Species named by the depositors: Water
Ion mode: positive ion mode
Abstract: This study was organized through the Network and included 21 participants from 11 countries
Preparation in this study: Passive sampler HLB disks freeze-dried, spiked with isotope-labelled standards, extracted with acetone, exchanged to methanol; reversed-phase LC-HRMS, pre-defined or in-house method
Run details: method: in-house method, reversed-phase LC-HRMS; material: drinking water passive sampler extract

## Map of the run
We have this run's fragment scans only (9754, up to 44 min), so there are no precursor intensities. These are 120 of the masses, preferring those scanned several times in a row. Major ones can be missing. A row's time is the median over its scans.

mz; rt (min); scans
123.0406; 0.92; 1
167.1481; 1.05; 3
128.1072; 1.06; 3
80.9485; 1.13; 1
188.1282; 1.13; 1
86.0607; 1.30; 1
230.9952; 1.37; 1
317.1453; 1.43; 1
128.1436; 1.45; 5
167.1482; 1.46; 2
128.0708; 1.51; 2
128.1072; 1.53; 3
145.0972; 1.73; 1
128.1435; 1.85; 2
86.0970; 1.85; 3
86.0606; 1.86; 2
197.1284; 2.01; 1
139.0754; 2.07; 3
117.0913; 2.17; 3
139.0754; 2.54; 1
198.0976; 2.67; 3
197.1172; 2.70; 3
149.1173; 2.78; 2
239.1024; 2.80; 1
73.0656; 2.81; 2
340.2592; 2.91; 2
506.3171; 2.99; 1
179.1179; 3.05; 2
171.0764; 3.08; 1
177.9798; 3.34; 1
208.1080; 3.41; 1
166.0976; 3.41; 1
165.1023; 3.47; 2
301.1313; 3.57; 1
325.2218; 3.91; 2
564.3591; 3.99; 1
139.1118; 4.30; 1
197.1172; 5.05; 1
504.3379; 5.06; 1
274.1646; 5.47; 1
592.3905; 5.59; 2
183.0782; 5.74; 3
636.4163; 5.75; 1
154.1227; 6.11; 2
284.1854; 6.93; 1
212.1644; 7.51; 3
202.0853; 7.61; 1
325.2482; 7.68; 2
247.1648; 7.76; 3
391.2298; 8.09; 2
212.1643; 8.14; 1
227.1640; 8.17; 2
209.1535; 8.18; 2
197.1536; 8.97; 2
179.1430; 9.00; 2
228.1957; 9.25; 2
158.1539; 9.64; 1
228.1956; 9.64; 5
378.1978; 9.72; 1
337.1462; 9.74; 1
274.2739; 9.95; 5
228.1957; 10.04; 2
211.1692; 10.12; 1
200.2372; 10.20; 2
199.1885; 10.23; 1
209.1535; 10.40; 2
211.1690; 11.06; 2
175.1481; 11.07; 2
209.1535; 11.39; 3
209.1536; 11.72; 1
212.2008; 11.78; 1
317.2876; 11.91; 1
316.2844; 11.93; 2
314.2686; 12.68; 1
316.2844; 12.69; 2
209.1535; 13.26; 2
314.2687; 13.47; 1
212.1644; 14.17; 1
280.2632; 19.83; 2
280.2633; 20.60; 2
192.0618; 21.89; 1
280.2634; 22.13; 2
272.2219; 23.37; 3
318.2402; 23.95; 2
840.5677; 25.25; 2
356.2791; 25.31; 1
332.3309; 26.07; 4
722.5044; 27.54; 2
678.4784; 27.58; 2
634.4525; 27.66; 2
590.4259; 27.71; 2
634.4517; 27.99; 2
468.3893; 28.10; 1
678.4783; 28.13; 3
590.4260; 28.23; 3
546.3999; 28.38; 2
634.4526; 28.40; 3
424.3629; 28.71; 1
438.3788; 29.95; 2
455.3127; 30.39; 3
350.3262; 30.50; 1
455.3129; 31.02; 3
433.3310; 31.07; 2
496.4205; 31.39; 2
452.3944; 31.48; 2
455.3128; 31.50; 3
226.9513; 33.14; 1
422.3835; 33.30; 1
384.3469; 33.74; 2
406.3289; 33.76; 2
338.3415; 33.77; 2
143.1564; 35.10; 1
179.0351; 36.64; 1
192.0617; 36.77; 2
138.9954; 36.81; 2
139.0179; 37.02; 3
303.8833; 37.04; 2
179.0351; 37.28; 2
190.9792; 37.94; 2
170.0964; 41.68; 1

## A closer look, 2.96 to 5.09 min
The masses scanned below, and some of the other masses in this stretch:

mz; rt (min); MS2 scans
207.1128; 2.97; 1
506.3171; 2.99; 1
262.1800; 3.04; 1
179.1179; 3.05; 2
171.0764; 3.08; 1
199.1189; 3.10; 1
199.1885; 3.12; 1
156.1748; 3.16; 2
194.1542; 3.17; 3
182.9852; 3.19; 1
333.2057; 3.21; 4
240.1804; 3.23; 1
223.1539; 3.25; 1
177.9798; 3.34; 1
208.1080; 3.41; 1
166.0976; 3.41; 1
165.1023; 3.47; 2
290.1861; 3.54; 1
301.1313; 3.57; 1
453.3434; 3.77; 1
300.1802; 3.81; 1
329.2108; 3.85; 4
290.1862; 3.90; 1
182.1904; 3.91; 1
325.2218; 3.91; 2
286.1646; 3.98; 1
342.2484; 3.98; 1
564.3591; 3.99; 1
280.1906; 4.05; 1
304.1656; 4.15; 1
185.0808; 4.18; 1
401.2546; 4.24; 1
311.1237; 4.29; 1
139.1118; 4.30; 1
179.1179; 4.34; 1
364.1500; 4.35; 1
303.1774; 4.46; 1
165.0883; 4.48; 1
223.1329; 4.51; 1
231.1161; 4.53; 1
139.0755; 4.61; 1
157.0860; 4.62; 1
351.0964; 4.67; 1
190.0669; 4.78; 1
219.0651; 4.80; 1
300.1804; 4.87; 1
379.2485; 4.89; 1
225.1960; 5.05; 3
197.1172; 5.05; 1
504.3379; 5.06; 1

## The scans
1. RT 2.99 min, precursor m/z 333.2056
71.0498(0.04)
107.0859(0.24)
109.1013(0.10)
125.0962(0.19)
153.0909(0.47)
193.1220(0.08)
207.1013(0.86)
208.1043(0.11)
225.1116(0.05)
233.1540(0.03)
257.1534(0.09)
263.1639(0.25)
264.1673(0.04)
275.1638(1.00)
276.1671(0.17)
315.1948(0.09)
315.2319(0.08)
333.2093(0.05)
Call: Tentatively Cannabichromanon, CCCCCc1cc(O)c2c(c1)OC(C)(C)C(CCC(C)=O)C2=O or a related isomer (C20H28O4, [M+H]+). (p = 0.52). Class: Benzopyrans.
Peak assignments:
  333.2093 C20H29O4+ precursor
  315.1948 C20H27O3+
  275.1638 C17H23O3+
  263.1639 C16H23O3+
  257.1534 C17H21O2+
  225.1116 C12H17O4+
  207.1013 C12H15O3+
  193.1220 C12H17O2+
  153.0909 C9H13O2+
  125.0962 C8H13O+
  109.1013 C8H13+
  107.0859 C8H11+
Possible structures for C20H28O4 [M+H]+ (probability):
  Cannabichromanon, CCCCCc1cc(O)c2c(c1)OC(C)(C)C(CCC(C)=O)C2=O, p=47%
  other, p=53%

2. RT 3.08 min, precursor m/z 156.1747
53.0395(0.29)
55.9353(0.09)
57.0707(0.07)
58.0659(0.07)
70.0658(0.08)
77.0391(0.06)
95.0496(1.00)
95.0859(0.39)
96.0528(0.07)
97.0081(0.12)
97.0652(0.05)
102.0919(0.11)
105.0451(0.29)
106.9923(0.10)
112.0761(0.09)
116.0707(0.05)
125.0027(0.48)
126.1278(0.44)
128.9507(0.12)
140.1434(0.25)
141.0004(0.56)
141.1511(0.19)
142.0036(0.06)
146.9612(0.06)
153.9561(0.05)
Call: Best ion formula, uncertain: C10H22N+. Much of the strong signal is not assigned to this ion.

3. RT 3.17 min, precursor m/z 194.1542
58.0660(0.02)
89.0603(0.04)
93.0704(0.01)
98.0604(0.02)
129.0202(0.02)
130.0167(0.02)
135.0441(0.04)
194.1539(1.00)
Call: Best ion formula, uncertain: C12H20NO+. The call may need more than this one scan.

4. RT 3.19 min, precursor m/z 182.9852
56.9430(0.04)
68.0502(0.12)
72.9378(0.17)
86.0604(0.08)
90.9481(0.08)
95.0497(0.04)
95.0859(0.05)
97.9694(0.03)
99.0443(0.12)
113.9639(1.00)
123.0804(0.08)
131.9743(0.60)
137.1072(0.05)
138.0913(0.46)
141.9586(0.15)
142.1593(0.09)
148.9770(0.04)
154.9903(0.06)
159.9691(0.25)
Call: Reads as inorganic or metal-containing ion. (p = 0.80)

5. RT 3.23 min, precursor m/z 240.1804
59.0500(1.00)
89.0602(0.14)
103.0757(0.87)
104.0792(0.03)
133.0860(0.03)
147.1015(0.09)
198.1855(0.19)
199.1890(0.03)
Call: Ion formula C10H26NO5+; adduct and structure open. This ion alone may not settle the call. (p = 0.98).
Peak assignments:
  147.1015 C7H15O3+
  103.0757 C5H11O2+
  89.0602 C4H9O2+
  59.0500 C3H7O+

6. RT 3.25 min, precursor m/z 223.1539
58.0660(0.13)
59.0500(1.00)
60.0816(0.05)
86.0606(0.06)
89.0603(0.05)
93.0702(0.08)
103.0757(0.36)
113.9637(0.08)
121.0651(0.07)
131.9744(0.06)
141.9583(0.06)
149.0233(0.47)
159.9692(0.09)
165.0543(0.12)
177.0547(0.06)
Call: Tentatively Tetraglyme, COCCOCCOCCOCCOC or a related isomer (C10H22O5, [M+H]+). (p = 0.62). Class: Organooxygen compounds.
Peak assignments:
  121.0651 C8H9O+
  103.0757 C5H11O2+
  93.0702 C7H9+
  89.0603 C4H9O2+
  59.0500 C3H7O+
Possible structures for C10H22O5 [M+H]+ (probability):
  Tetraglyme, COCCOCCOCCOCCOC, p=49%
  other, p=51%

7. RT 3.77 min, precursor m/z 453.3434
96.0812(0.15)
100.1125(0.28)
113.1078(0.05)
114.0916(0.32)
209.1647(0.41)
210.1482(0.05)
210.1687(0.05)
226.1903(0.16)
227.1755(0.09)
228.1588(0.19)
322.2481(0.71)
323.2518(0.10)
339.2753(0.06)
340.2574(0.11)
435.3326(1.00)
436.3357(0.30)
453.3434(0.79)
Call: Ion formula C24H45N4O4+; adduct and structure open. (p = 0.98).
Peak assignments:
  453.3434 C24H45N4O4+ precursor
  435.3326 C24H43N4O3+
  339.2753 C18H35N4O2+
  322.2481 C18H32N3O2+
  228.1588 C12H22NO3+
  227.1755 C12H23N2O2+
  210.1482 C12H20NO2+
  209.1647 C12H21N2O+
  114.0916 C6H12NO+
  113.1078 C6H13N2+
  100.1125 C6H14N+
  96.0812 C6H10N+

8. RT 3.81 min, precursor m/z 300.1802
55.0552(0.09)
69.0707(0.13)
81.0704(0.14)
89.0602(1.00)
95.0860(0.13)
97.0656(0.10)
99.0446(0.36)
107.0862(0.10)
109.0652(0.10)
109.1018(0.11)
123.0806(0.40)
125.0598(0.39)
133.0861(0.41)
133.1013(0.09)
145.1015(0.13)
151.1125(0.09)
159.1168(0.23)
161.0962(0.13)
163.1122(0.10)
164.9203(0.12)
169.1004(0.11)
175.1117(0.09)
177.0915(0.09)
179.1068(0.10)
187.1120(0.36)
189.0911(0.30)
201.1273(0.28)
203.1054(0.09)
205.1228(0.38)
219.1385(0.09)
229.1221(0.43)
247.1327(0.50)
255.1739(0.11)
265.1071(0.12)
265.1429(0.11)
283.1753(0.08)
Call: Ion C15H26NO5+, likely [M+NH4]+ of C15H22O5; structure open. (p = 0.98).
Peak assignments:
  265.1429 C15H21O4+
  247.1327 C15H19O3+
  229.1221 C15H17O2+
  219.1385 C14H19O2+
  205.1228 C13H17O2+
  201.1273 C14H17O+
  189.0911 C12H13O2+
  187.1120 C13H15O+
  179.1068 C11H15O2+
  175.1117 C12H15O+
  169.1004 C13H13+
  163.1122 C11H15O+
  161.0962 C11H13O+
  159.1168 C12H15+
  151.1125 C10H15O+
  145.1015 C11H13+
  133.1013 C10H13+
  133.0861 C6H13O3+
  125.0598 C7H9O2+
  123.0806 C8H11O+
  109.1018 C8H13+
  109.0652 C7H9O+
  107.0862 C8H11+
  99.0446 C5H7O2+
  97.0656 C6H9O+
  95.0860 C7H11+
  89.0602 C4H9O2+
  81.0704 C6H9+
  69.0707 C5H9+

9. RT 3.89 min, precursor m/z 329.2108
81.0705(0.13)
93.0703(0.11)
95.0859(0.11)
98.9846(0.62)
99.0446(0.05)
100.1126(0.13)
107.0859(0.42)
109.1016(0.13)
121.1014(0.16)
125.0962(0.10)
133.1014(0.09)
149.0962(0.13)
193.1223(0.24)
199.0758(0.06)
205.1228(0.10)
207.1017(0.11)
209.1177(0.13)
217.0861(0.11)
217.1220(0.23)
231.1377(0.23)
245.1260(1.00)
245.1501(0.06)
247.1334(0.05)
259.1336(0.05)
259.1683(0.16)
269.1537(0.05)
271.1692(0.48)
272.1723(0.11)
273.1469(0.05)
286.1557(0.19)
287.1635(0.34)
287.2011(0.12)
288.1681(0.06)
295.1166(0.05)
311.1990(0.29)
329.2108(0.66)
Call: Ion formula C21H29O3+; adduct and structure open. (p = 0.97).
Peak assignments:
  329.2108 C21H29O3+ precursor
  287.2011 C19H27O2+
  287.1635 C18H23O3+
  286.1557 C18H22O3+•
  271.1692 C18H23O2+
  269.1537 C18H21O2+
  259.1683 C17H23O2+
  259.1336 C16H19O3+
  231.1377 C15H19O2+
  217.1220 C14H17O2+
  217.0861 C13H13O3+
  209.1177 C12H17O3+
  207.1017 C12H15O3+
  205.1228 C13H17O2+
  199.0758 C13H11O2+
  193.1223 C12H17O2+
  149.0962 C10H13O+
  133.1014 C10H13+
  125.0962 C8H13O+
  121.1014 C9H13+
  109.1016 C8H13+
  107.0859 C8H11+
  99.0446 C5H7O2+
  95.0859 C7H11+
  93.0703 C7H9+
  81.0705 C6H9+
Possible structures for C21H28O3 [M+H]+ (probability):
  CCCCCc1cc(O)c2c(c1)OC(C)(C)C1=C2CC(C)CC1=O, p=18%
  CCCCCc1cc(O)c2c(c1)OC(C)(C)C1=C2C(=O)C(C)CC1, p=3%
  CCCCCc1cc(O)c2c(c1)OC(C)(C)C1CC(C(C)=O)=CC21, p=3%
  other, p=76%

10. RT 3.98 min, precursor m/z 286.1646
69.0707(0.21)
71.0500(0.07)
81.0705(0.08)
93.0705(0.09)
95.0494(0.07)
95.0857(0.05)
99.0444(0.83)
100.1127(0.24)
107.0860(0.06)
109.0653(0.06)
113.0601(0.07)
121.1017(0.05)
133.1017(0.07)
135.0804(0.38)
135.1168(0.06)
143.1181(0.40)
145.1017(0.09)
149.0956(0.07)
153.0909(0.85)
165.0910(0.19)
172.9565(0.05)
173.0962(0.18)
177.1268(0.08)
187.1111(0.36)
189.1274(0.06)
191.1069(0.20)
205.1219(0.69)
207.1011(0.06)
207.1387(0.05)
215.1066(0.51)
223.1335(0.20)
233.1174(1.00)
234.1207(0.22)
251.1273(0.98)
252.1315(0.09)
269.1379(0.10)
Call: Ion formula C14H24NO5+; adduct and structure open. (p = 1.00).
Peak assignments:
  269.1379 C14H21O5+
  251.1273 C14H19O4+
  233.1174 C14H17O3+
  223.1335 C13H19O3+
  215.1066 C14H15O2+
  207.1387 C13H19O2+
  207.1011 C12H15O3+
  205.1219 C13H17O2+
  191.1069 C12H15O2+
  189.1274 C13H17O+
  187.1111 C13H15O+
  177.1268 C12H17O+
  173.0962 C12H13O+
  165.0910 C10H13O2+
  153.0909 C9H13O2+
  149.0956 C10H13O+
  145.1017 C11H13+
  135.1168 C10H15+
  135.0804 C9H11O+
  133.1017 C10H13+
  121.1017 C9H13+
  113.0601 C6H9O2+
  109.0653 C7H9O+
  107.0860 C8H11+
  99.0444 C5H7O2+
  95.0857 C7H11+
  95.0494 C6H7O+
  93.0705 C7H9+
  81.0705 C6H9+
  71.0500 C4H7O+
  69.0707 C5H9+

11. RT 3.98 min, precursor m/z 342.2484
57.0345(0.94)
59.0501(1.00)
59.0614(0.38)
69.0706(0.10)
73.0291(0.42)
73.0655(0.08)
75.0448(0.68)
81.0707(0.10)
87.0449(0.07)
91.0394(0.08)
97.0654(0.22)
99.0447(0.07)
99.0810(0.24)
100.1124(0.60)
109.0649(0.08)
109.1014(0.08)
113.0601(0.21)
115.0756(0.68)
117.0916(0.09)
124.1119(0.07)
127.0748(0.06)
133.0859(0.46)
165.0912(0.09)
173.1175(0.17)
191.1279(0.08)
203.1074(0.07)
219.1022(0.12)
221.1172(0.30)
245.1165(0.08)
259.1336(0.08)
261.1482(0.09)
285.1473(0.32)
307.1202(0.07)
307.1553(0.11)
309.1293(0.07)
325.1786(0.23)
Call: Ion formula C15H36NO7+; adduct and structure open. (p = 0.98).
Peak assignments:
  173.1175 C9H17O3+
  165.0912 C10H13O2+
  133.0859 C6H13O3+
  127.0748 C7H11O2+
  117.0916 C6H13O2+
  115.0756 C6H11O2+
  113.0601 C6H9O2+
  109.1014 C8H13+
  109.0649 C7H9O+
  99.0810 C6H11O+
  99.0447 C5H7O2+
  97.0654 C6H9O+
  91.0394 C3H7O3+
  87.0449 C4H7O2+
  81.0707 C6H9+
  75.0448 C3H7O2+
  73.0655 C4H9O+
  73.0291 C3H5O2+
  69.0706 C5H9+
  59.0501 C3H7O+
  57.0345 C3H5O+

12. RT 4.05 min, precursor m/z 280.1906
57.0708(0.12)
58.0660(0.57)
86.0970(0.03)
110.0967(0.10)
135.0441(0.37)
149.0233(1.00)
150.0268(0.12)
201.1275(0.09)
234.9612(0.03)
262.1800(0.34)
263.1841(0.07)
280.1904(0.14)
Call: Ion formula C16H26NO3+; adduct and structure open. (p = 1.00).
Peak assignments:
  280.1904 C16H26NO3+ precursor
  262.1800 C16H24NO2+
  201.1275 C14H17O+
  149.0233 C8H5O3+
  135.0441 C8H7O2+
  110.0967 C7H12N+
  58.0660 C3H8N+
  57.0708 C4H9+
Possible structures for C16H25NO3 [M+H]+ (probability):
  Tramadol N-Oxide, COc1cccc(C2(O)CCCCC2C[N+](C)(C)[O-])c1, p=16%
  other, p=84%

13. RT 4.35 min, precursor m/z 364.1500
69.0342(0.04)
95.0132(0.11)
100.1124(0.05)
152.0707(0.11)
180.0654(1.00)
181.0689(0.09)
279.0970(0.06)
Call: Level 4: C17H21N3O6 | [M+H]+.
Peak assignments:
  279.0970 C13H15N2O5+
  180.0654 C9H10NO3+
  152.0707 C8H10NO2+
  100.1124 C6H14N+
  95.0132 C5H3O2+

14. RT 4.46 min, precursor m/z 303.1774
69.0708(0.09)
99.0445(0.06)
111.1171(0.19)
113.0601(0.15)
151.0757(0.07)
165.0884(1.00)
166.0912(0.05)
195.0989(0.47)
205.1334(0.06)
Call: Ion formula C11H23N6O4+; adduct and structure open. (p = 0.90).
Peak assignments:
  165.0884 C6H9N6+
  113.0601 C6H9O2+
  99.0445 C5H7O2+
  69.0708 C5H9+

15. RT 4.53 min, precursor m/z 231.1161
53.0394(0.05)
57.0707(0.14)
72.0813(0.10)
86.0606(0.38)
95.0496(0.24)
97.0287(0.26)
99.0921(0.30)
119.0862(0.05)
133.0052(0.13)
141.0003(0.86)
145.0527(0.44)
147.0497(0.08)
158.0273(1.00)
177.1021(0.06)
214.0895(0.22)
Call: Ion C10H19N2O2S+, likely [M+NH4]+ of C10H15NO2S; structure open. (p = 0.94).
Peak assignments:
  214.0895 C10H16NO2S+
  177.1021 C10H13N2O+
  158.0273 C6H8NO2S+
  119.0862 C9H11+
  99.0921 C5H11N2+
  97.0287 C5H5O2+
  95.0496 C6H7O+
  86.0606 C4H8NO+
  72.0813 C4H10N+
  57.0707 C4H9+
  53.0394 C4H5+

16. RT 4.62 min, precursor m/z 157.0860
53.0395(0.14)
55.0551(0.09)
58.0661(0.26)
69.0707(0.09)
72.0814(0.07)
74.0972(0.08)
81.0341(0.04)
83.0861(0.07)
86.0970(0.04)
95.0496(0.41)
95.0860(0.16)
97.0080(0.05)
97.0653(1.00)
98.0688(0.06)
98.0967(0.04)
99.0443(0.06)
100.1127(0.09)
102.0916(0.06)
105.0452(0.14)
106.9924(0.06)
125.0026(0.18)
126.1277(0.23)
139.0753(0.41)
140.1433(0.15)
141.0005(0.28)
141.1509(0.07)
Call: Ion C8H13O3+, likely [M+H]+ of C8H12O3; structure open. (p = 0.94).
Peak assignments:
  139.0753 C8H11O2+
  99.0443 C5H7O2+
  97.0653 C6H9O+
  95.0860 C7H11+
  95.0496 C6H7O+
  83.0861 C6H11+
  81.0341 C5H5O+
  69.0707 C5H9+
  55.0551 C4H7+
  53.0395 C4H5+
Possible structures for C8H12O3 [M+H]+ (probability):
  6-(2-oxopropyl)oxan-2-one, CC(=O)CC1CCCC(=O)O1, p=10%
  other, p=90%

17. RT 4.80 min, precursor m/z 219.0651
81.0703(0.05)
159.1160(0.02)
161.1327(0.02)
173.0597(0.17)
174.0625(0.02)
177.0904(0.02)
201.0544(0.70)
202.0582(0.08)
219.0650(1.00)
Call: Ion C12H11O4+, likely [M+H]+ of C12H10O4; structure open. (p = 0.98).
Peak assignments:
  219.0650 C12H11O4+ precursor
  201.0544 C12H9O3+
  173.0597 C11H9O2+
Possible structures for C12H10O4 [M+H]+ (probability):
  Piperic Acid, O=C(O)C=CC=Cc1ccc2c(c1)OCO2, p=6%
  Ribisin F, O=C1CC(O)C(O)c2oc3ccccc3c21, p=5%
  CC(=O)c1c(O)ccc2c(C)cc(=O)oc12, p=4%
  other, p=85%

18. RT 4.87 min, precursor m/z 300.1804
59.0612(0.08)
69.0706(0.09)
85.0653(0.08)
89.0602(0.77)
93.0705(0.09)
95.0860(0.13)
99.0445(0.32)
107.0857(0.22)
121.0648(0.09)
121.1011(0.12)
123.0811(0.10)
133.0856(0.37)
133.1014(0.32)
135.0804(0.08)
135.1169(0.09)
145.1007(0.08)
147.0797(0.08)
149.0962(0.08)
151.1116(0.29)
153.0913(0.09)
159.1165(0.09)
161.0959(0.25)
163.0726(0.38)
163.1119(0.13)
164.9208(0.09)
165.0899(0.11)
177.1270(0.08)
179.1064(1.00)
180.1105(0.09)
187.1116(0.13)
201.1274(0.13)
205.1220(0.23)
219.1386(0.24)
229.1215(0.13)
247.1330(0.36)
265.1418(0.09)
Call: Likely artemisinin, CC1CCC2C(C)C(=O)OC3OC4(C)CCC1C32OO4 (C15H22O5, [M+NH4]+). (p = 0.78).
Peak assignments:
  247.1330 C15H19O3+
  229.1215 C15H17O2+
  219.1386 C14H19O2+
  205.1220 C13H17O2+
  201.1274 C14H17O+
  187.1116 C13H15O+
  179.1064 C11H15O2+
  177.1270 C12H17O+
  163.1119 C11H15O+
  161.0959 C11H13O+
  159.1165 C12H15+
  153.0913 C9H13O2+
  151.1116 C10H15O+
  149.0962 C10H13O+
  147.0797 C10H11O+
  145.1007 C11H13+
  135.1169 C10H15+
  135.0804 C9H11O+
  133.1014 C10H13+
  133.0856 C6H13O3+
  123.0811 C8H11O+
  121.1011 C9H13+
  121.0648 C8H9O+
  107.0857 C8H11+
  99.0445 C5H7O2+
  95.0860 C7H11+
  93.0705 C7H9+
  89.0602 C4H9O2+
  85.0653 C5H9O+
  69.0706 C5H9+
Possible structures for C15H22O5 [M+NH4]+ (probability):
  artemisinin, CC1CCC2C(C)C(=O)OC3OC4(C)CCC1C32OO4, p=78%
  CC1CC(=O)C2(C(C)C)OC3(O)CC12CC(=O)C3(C)O, p=4%
  other, p=18%

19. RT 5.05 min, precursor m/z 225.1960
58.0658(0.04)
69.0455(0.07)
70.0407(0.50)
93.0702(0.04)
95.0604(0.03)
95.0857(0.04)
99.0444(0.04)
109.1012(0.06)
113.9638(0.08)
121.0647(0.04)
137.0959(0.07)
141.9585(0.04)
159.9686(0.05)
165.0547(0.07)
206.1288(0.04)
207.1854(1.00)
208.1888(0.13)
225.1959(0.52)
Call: Ion C13H25N2O+, likely [M+H]+ of C13H24N2O; structure open. (p = 0.89).
Peak assignments:
  225.1959 C13H25N2O+ precursor
  207.1854 C13H23N2+
  137.0959 C9H13O+
  109.1012 C8H13+
  95.0857 C7H11+
  93.0702 C7H9+
  69.0455 C3H5N2+
  58.0658 C3H8N+
Possible structures for C13H24N2O [M+H]+ (probability):
  1-(1H-imidazol-2-yl)decan-1-ol, CCCCCCCCCC(O)c1ncc[nH]1, p=36%
  1-(1H-imidazol-2-yl)decan-2-ol, CCCCCCCCC(O)Cc1ncc[nH]1, p=12%
  CCCCCCCCCC(O)c1cnc[nH]1 (in silico), p=4%
  other, p=48%

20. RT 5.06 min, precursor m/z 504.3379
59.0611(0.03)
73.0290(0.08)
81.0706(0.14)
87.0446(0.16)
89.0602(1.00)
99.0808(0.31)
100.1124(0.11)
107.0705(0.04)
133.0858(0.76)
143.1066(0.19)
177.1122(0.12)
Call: Ion C22H50NO11+, likely [M+NH4]+ of C22H46O11; structure open. (p = 0.97). Class: Organooxygen compounds.
Peak assignments:
  177.1122 C8H17O4+
  143.1066 C8H15O2+
  133.0858 C6H13O3+
  99.0808 C6H11O+
  89.0602 C4H9O2+
  87.0446 C4H7O2+
  81.0706 C6H9+
  73.0290 C3H5O2+

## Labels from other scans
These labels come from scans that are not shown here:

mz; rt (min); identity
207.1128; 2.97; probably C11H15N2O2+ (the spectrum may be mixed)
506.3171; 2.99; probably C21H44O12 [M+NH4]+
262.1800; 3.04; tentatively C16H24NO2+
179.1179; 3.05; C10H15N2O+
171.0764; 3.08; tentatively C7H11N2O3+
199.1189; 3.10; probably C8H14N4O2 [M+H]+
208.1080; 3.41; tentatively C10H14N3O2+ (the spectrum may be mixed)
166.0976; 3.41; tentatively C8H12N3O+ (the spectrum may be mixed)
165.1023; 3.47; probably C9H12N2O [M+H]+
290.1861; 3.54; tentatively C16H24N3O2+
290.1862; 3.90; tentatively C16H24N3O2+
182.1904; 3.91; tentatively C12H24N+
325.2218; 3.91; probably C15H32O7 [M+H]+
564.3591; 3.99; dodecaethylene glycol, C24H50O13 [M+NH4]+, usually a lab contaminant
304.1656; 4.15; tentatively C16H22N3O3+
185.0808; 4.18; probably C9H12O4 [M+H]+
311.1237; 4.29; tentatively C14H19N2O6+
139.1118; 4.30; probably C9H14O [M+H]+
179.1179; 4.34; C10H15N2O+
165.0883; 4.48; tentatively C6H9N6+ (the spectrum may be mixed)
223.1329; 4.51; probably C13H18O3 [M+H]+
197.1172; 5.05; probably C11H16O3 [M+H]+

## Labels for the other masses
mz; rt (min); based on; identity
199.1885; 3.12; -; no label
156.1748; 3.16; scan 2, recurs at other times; tentatively C10H22N+ (the spectrum may be mixed) (perhaps background, or a peak's tail)
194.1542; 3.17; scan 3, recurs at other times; tentatively C12H20NO+ (perhaps background, or a peak's tail)
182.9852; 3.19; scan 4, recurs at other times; probably an inorganic or metal-containing ion (perhaps background, or a peak's tail)
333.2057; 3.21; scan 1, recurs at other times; tentatively Cannabichromanon or an isomer, C20H28O4 [M+H]+ (perhaps background, or a peak's tail)
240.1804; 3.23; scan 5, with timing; probably [M+NH4]+ of the molecule that gives 223.1539 (tentatively Tetraglyme or an isomer), usually a lab contaminant
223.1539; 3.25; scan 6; tentatively Tetraglyme or an isomer, C10H22O5 [M+H]+, usually a lab contaminant
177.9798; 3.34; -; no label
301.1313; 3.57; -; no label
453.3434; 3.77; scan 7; C24H45N4O4+
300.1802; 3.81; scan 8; probably C15H22O5 [M+NH4]+
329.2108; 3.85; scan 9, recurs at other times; C21H29O3+ (perhaps background, or a peak's tail)
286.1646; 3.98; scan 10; C14H24NO5+
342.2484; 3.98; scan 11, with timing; probably [M+NH4]+ of the molecule that gives 325.2218 (C15H32O7)
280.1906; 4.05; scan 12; C16H26NO3+
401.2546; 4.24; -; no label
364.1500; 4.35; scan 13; probably C17H21N3O6 [M+H]+
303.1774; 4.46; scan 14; C11H23N6O4+
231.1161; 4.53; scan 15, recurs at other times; probably C10H15NO2S [M+NH4]+ (perhaps background, or a peak's tail)
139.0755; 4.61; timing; probably [M+H-H2O]+ of the molecule that gives 157.0860 (C8H12O3)
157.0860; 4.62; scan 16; probably C8H12O3 [M+H]+
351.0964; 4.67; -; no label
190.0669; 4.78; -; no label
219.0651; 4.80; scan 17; probably C12H10O4 [M+H]+
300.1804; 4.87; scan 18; likely artemisinin, C15H22O5 [M+NH4]+
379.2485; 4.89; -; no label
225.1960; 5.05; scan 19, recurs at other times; probably C13H24N2O [M+H]+ (perhaps background, or a peak's tail)
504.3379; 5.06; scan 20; probably C22H46O11 [M+NH4]+, in a PEG-type series, so probably a contaminant

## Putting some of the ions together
- At 3.25 min, 2 masses probably come from one molecule, tentatively Tetraglyme or an isomer (C10H22O5), usually a lab contaminant: 223.1539 [M+H]+ and 240.1804 [M+NH4]+.
- At 3.91 min, 2 masses probably come from one molecule, C15H32O7: 325.2218 [M+H]+ and 342.2484 [M+NH4]+.
- At 4.62 min, 2 masses probably come from one molecule, C8H12O3: 157.0860 [M+H]+ and 139.0755 [M+H-H2O]+.